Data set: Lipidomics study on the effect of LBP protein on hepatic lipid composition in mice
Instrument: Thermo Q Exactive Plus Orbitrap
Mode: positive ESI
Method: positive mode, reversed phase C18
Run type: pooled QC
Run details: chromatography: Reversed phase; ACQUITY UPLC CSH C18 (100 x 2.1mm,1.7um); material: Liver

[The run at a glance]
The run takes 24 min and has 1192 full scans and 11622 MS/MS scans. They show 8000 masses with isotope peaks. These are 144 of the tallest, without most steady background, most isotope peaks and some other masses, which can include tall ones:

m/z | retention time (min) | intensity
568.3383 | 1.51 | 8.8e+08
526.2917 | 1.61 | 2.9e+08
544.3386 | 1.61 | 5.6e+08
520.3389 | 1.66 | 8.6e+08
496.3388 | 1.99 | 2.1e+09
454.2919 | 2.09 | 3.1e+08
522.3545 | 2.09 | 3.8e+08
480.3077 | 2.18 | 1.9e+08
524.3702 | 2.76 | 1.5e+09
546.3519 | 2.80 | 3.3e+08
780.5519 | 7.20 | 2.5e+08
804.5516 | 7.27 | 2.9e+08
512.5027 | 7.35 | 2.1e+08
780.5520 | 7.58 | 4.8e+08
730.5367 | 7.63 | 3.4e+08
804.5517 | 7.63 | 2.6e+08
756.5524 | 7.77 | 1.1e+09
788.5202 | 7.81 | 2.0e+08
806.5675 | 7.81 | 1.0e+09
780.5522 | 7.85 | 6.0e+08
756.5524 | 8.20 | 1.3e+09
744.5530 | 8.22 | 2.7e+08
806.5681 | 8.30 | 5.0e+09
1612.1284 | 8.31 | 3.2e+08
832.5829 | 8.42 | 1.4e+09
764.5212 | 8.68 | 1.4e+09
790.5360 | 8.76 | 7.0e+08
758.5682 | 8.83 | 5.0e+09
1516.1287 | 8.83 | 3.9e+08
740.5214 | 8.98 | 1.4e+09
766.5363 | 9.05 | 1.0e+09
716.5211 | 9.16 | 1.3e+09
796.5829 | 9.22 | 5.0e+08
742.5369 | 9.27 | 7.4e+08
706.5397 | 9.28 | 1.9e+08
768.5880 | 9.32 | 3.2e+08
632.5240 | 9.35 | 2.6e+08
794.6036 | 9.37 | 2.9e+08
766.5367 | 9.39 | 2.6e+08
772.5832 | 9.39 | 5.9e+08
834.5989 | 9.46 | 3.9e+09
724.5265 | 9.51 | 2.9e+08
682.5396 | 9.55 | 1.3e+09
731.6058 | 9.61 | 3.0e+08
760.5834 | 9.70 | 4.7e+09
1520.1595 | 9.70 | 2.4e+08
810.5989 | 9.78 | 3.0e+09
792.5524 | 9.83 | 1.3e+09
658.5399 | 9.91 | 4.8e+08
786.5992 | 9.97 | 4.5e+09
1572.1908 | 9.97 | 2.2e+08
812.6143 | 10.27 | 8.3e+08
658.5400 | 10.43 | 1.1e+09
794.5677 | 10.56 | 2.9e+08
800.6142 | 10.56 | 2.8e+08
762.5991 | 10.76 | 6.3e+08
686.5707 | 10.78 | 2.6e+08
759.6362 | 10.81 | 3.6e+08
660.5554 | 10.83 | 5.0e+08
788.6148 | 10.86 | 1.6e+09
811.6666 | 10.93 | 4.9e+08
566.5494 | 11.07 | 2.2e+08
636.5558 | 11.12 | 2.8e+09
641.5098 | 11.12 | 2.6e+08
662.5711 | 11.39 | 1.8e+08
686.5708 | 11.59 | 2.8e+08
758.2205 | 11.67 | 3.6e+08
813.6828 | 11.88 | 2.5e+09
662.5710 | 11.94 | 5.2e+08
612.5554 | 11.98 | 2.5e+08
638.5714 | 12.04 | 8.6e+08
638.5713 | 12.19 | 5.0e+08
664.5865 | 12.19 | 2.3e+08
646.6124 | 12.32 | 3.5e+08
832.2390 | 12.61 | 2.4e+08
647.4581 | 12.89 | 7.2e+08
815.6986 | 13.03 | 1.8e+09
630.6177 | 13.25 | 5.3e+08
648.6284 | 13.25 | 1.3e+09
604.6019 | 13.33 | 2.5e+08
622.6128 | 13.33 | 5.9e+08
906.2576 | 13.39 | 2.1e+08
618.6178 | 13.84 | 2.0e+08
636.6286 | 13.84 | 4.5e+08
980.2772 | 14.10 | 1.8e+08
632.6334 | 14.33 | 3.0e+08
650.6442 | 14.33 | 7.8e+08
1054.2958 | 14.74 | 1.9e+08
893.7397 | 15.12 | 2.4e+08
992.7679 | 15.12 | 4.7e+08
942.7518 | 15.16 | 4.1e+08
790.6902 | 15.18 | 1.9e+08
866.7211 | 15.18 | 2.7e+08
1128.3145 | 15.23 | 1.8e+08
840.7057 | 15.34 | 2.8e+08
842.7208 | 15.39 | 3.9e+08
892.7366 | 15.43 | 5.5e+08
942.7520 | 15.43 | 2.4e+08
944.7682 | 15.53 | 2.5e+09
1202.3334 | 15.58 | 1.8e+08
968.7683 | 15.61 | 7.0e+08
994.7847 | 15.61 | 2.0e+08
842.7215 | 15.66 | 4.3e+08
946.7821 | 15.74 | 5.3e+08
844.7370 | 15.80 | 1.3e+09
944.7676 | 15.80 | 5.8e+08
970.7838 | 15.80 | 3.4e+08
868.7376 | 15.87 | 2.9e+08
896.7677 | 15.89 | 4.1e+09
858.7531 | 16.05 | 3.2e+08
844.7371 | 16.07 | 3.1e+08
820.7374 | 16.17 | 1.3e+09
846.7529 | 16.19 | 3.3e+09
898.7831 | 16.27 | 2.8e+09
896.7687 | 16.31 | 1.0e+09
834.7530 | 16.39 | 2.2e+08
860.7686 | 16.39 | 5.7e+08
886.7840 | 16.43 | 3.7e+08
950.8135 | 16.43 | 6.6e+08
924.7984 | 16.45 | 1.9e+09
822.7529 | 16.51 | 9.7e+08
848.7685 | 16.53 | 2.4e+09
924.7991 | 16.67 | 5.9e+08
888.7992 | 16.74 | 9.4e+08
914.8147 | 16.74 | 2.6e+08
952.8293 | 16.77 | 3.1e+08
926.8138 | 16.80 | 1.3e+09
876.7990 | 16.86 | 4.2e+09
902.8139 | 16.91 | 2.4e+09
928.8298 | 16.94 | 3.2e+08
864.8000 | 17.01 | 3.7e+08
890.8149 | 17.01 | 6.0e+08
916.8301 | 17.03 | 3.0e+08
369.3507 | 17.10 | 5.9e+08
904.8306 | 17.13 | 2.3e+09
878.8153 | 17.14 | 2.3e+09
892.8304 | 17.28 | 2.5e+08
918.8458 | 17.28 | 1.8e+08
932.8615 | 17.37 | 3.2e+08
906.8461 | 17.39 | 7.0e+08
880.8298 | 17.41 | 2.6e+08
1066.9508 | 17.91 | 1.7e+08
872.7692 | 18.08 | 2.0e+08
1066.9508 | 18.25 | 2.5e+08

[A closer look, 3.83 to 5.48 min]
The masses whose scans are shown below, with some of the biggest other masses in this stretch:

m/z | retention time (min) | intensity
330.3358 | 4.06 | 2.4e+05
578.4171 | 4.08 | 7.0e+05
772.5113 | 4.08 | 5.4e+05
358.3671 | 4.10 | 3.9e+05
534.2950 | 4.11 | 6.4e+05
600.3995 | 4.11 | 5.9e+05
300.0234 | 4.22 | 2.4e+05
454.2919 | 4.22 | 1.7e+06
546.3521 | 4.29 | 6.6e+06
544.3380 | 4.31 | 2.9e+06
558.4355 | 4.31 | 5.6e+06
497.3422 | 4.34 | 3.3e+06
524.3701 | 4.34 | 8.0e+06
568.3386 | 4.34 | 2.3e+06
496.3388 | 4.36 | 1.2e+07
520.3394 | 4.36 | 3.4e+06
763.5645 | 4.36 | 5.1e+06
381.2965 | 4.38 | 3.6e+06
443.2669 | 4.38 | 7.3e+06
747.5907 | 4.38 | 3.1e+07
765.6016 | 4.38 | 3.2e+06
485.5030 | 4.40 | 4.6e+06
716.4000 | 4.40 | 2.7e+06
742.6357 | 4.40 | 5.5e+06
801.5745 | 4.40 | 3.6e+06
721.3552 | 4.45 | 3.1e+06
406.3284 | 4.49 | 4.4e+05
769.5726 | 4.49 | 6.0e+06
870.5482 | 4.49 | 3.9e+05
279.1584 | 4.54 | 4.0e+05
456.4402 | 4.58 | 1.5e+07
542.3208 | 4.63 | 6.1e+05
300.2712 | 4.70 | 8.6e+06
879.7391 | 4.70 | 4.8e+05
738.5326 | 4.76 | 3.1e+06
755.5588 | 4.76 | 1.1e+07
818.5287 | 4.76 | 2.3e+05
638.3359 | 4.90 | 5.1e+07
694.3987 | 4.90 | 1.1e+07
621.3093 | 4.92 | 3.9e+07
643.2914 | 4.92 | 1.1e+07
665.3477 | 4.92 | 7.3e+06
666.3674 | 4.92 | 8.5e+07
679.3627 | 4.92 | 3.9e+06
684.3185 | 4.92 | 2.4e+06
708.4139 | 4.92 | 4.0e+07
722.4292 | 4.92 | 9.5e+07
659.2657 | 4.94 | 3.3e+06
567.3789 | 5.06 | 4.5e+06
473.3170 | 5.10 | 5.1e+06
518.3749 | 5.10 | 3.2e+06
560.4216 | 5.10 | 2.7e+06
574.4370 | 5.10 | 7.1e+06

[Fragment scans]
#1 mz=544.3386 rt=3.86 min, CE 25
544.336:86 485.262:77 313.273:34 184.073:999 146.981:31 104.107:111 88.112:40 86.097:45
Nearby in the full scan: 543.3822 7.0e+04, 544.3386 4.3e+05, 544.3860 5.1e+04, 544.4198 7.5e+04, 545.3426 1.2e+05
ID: Likely the lipid LPC 20:4 (C28H50NO7P, [M+H]+). (p = 0.89).
Annotated peaks:
  86.097 C5H12N+
  88.112 C5H14N+
  104.107 C5H14NO+
  184.073 C5H15NO4P+
  544.336 C28H51NO7P+ (precursor)

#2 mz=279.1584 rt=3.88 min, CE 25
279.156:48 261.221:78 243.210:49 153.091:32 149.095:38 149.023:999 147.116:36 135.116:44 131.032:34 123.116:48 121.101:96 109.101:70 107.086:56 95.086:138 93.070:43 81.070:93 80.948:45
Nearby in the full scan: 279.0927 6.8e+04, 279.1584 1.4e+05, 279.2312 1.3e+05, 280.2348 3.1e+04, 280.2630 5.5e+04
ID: Likely formula C16H22O4 ([M+H]+, ion C16H23O4+). (p = 0.91) Likely class: Benzene and substituted derivatives. The spectrum may be mixed.
Annotated peaks:
  81.070 C6H9+
  93.070 C7H9+
  95.086 C7H11+
  107.086 C8H11+
  109.101 C8H13+
  121.101 C9H13+
  123.116 C9H15+
  135.116 C10H15+
  149.023 C8H5O3+

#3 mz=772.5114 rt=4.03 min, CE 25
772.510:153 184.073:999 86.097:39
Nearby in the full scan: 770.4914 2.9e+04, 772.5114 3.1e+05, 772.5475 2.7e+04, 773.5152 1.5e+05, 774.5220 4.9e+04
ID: Tentative composition C41H75NO10P+. (p = 0.66). Likely class: Glycerophospholipids.
Annotated peaks:
  184.073 C5H15NO4P+
  772.510 C41H75NO10P+ (precursor)

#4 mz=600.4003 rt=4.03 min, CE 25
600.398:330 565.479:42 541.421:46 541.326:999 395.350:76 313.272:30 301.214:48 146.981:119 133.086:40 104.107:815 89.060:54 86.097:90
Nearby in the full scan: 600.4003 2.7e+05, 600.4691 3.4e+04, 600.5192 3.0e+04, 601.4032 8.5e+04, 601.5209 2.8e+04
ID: Likely formula C30H60NO7P ([M+Na]+, ion C30H60NNaO7P+). (p = 0.95). Likely class: Glycerophospholipids.
Annotated peaks:
  86.097 C5H12N+
  104.107 C5H14NO+
  146.981 C2H5NaO4P+
  395.350 C23H48NaO3+
  541.326 C27H51NaO7P+ (C3H9N lost)
  600.398 C30H60NNaO7P+ (precursor)

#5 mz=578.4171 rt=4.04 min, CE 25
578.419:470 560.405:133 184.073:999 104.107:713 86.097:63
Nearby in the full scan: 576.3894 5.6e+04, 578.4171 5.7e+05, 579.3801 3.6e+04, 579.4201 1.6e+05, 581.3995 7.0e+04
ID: Appears at about the same time as scan 4, and together they fit one molecule, C30H60NO7P, as [M+Na]+ there and [M+H]+ here. Lipid: LPC 22:1 (C30H60NO7P, [M+H]+). Double-bond position and branching are not determined.
Annotated peaks:
  86.097 C5H12N+
  104.107 C5H14NO+
  184.073 C5H15NO4P+
  578.419 C30H61NO7P+ (precursor)

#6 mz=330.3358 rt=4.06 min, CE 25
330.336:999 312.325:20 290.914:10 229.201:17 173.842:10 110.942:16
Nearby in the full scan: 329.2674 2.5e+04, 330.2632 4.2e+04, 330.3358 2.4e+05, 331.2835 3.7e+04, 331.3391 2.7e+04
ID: Ion formula C20H44NO2+; adduct and structure open.

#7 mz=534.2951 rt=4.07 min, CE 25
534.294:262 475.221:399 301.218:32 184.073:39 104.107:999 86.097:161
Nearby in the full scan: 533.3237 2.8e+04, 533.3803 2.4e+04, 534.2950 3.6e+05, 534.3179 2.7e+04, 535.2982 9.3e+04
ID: Likely the lipid LPC 16:0 (C24H50NO7P, [M+K]+). (p = 0.80).
Annotated peaks:
  86.097 C5H12N+
  104.107 C5H14NO+
  534.294 C24H50KNO7P+ (precursor)

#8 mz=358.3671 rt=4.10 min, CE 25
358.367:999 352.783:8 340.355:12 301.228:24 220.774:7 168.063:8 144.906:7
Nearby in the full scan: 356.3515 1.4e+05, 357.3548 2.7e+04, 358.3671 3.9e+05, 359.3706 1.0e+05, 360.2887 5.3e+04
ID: Ion formula C22H48NO2+; adduct and structure open. This scan alone may not settle the call.

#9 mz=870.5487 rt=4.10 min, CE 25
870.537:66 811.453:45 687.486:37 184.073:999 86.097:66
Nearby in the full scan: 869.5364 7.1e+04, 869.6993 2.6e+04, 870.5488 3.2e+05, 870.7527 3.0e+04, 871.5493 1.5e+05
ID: Tentative composition C46H81NO12P+. (p = 0.76).
Candidates, with the chance of each:
  CCCCCC(O)C=CC1C(=O)CC(O)C1CCCCCCC(=O)OC(COC(=O)CCCCCCCCc1oc(CCC)c(C)c1C)COP(=O)(O)OCC[N+](C)(C)C as [M+H]+ (15%)
  CCCCCC(O)C=CC1C(=O)CC(O)C1CCCCCCC(=O)OCC(COP(=O)(O)OCC[N+](C)(C)C)OC(=O)CCCCCCCCc1oc(CCC)c(C)c1C as [M+H]+ (8%)
  CCC=CCC(C=CC1C2CC(OO2)C1CC=CCCCC(=O)OC(COC(=O)CCCCCCCC=CCCCCCCCC)COP(=O)([O-])OCC[N+](C)(C)C)OO as [M+H]+ (3%)
  not listed (74%)
Annotated peaks:
  86.097 C5H12N+
  184.073 C5H15NO4P+

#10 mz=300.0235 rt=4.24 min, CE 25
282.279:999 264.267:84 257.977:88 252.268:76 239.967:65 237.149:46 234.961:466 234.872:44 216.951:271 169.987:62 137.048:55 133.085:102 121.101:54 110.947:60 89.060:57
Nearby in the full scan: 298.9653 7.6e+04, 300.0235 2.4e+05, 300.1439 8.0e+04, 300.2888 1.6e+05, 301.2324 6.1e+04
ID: By mass alone: 89.060 C4H9O2+.

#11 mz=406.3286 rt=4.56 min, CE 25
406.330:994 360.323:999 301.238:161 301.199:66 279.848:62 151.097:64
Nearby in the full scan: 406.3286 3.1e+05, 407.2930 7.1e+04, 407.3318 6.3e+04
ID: Tentative composition C23H45NNaO3+. (p = 0.55).
Candidates for C23H45NO3 [M+Na]+, with the chance of each:
  Serinolamide A, CCCCCCCCCCCCCC=CCCC(=O)N(C)C(CO)COC (26%)
  not listed (74%)
Annotated peaks:
  360.323 C22H43NNaO+ (CH2O2 lost)
  406.330 C23H45NNaO3+ (precursor)

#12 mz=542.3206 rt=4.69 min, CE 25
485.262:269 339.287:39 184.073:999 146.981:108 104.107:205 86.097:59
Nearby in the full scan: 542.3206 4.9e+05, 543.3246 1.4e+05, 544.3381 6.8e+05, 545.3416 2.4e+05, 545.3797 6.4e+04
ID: Likely the lipid LPC 20:5 (C28H48NO7P, [M+H]+). (p = 0.79).
Annotated peaks:
  86.097 C5H12N+
  104.107 C5H14NO+
  184.073 C5H15NO4P+

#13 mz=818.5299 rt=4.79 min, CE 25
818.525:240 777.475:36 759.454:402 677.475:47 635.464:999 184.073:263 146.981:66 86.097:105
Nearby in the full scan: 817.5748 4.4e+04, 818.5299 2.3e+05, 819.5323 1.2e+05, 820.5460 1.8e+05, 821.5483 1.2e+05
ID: Likely the lipid PC 36:5;O (C44H78NO9P, [M+Na]+). This ion alone may not settle the call. (p = 0.88).
Annotated peaks:
  86.097 C5H12N+
  146.981 C2H5NaO4P+
  818.525 C44H78NNaO9P+ (precursor)

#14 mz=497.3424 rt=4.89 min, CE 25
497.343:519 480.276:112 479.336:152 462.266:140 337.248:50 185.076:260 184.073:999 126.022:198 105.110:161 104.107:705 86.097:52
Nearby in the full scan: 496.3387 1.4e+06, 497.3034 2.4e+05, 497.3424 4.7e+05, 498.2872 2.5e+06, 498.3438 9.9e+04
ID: Ion formula C24H51NO7P+; adduct and structure open. (p = 0.97) Likely class: Glycerophospholipids. The selected precursor is its M+1 isotope peak.

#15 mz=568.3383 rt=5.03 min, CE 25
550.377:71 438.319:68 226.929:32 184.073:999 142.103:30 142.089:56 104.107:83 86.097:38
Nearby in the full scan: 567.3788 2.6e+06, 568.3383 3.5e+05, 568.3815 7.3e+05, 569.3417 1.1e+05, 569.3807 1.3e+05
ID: Likely the lipid LPC 22:6 (C30H50NO7P, [M+H]+). (p = 0.83) The spectrum may be mixed.
Annotated peaks:
  104.107 C5H14NO+
  184.073 C5H15NO4P+

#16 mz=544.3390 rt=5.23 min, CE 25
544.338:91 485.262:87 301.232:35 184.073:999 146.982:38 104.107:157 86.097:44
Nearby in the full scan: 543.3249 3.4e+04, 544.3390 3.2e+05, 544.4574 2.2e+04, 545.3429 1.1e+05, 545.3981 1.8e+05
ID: Likely the lipid LPC 20:4 (C28H50NO7P, [M+H]+). (p = 0.89).
Annotated peaks:
  86.097 C5H12N+
  104.107 C5H14NO+
  184.073 C5H15NO4P+
  544.338 C28H51NO7P+ (precursor)

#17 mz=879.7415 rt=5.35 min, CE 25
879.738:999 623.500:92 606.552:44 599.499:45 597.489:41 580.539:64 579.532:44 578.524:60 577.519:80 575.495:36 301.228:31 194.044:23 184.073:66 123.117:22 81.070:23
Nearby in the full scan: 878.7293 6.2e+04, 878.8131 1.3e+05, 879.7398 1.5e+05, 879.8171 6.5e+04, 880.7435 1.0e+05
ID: By mass alone: 123.117 C9H15+, 81.070 C6H9+.

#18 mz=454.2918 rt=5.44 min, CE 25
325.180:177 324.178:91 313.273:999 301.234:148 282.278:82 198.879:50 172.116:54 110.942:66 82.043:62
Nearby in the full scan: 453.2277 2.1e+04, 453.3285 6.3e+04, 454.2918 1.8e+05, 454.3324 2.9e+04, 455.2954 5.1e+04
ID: Lipid: LPE 16:0 (C21H44NO7P, [M+H]+).

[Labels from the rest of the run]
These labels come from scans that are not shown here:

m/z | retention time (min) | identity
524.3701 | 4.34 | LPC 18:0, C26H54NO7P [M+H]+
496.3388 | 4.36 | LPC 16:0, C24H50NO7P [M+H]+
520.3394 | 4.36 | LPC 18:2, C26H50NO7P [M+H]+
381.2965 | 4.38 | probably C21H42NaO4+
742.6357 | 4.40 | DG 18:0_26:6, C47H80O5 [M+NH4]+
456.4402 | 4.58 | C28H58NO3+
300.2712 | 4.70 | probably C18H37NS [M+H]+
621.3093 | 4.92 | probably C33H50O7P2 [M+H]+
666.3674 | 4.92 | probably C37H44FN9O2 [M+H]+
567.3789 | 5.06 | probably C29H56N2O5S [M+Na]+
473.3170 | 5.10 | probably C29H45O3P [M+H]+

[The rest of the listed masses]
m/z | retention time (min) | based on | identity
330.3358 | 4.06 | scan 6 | probably C20H44NO2+
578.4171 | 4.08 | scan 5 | LPC 22:1, C30H60NO7P [M+H]+
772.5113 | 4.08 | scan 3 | tentatively C41H75NO10P+
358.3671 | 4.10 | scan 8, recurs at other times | probably C22H48NO2+ (perhaps background, or a peak's tail)
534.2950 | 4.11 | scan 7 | likely LPC 16:0, C24H50NO7P [M+K]+
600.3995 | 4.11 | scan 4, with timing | probably [M+Na]+ of the molecule that gives 578.4171 (LPC 22:1)
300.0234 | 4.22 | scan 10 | not assigned
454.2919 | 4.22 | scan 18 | LPE 16:0, C21H44NO7P [M+H]+
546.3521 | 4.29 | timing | probably [M+Na]+ of the molecule that gives 524.3701 (LPC 18:0)
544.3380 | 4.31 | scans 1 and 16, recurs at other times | likely LPC 20:4, C28H50NO7P [M+H]+ (perhaps background, or a peak's tail)
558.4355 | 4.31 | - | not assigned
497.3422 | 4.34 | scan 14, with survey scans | probably an isotope peak of 496.3388
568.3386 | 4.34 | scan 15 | likely LPC 22:6, C30H50NO7P [M+H]+ (the spectrum may be mixed)
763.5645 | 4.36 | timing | probably [M+K]+ of the molecule that gives 742.6357 (DG 18:0_26:6)
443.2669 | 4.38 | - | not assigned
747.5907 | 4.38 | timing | probably [M+Na]+ of the molecule that gives 742.6357 (DG 18:0_26:6)
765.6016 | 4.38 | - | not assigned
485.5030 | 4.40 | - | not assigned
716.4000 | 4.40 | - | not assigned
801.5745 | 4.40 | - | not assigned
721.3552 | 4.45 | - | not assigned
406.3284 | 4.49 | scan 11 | tentatively C23H45NNaO3+
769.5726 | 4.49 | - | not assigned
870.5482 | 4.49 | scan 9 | tentatively C46H81NO12P+
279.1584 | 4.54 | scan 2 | probably C16H22O4 [M+H]+ (the spectrum may be mixed)
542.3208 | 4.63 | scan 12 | likely LPC 20:5, C28H48NO7P [M+H]+
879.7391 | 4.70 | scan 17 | not assigned
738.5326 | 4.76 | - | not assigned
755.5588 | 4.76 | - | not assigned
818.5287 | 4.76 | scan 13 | likely PC 36:5;O, C44H78NO9P [M+Na]+
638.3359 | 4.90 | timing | probably [M+NH4]+ of the molecule that gives 621.3093 (C33H50O7P2)
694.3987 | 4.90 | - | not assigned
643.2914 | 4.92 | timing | probably [M+Na]+ of the molecule that gives 621.3093 (C33H50O7P2)
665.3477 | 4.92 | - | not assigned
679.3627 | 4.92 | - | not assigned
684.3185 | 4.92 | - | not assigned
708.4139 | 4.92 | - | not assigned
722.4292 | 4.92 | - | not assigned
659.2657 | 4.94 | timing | probably [M+K]+ of the molecule that gives 621.3093 (C33H50O7P2)
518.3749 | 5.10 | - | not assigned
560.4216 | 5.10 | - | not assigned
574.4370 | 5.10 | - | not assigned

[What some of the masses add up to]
- At 4.08 min, 2 masses probably come from one molecule, LPC 22:1 (C30H60NO7P): 578.4171 [M+H]+ and 600.3995 [M+Na]+.
- At 4.34 min, 2 masses probably come from one molecule, LPC 18:0 (C26H54NO7P): 524.3701 [M+H]+ and 546.3521 [M+Na]+.
- At 4.40 min, 3 masses probably come from one molecule, DG 18:0_26:6 (C47H80O5): 742.6357 [M+NH4]+, 747.5907 [M+Na]+ and 763.5645 [M+K]+.
- At 4.92 min, 4 masses probably come from one molecule, C33H50O7P2: 621.3093 [M+H]+, 643.2914 [M+Na]+, 638.3359 [M+NH4]+ and 659.2657 [M+K]+.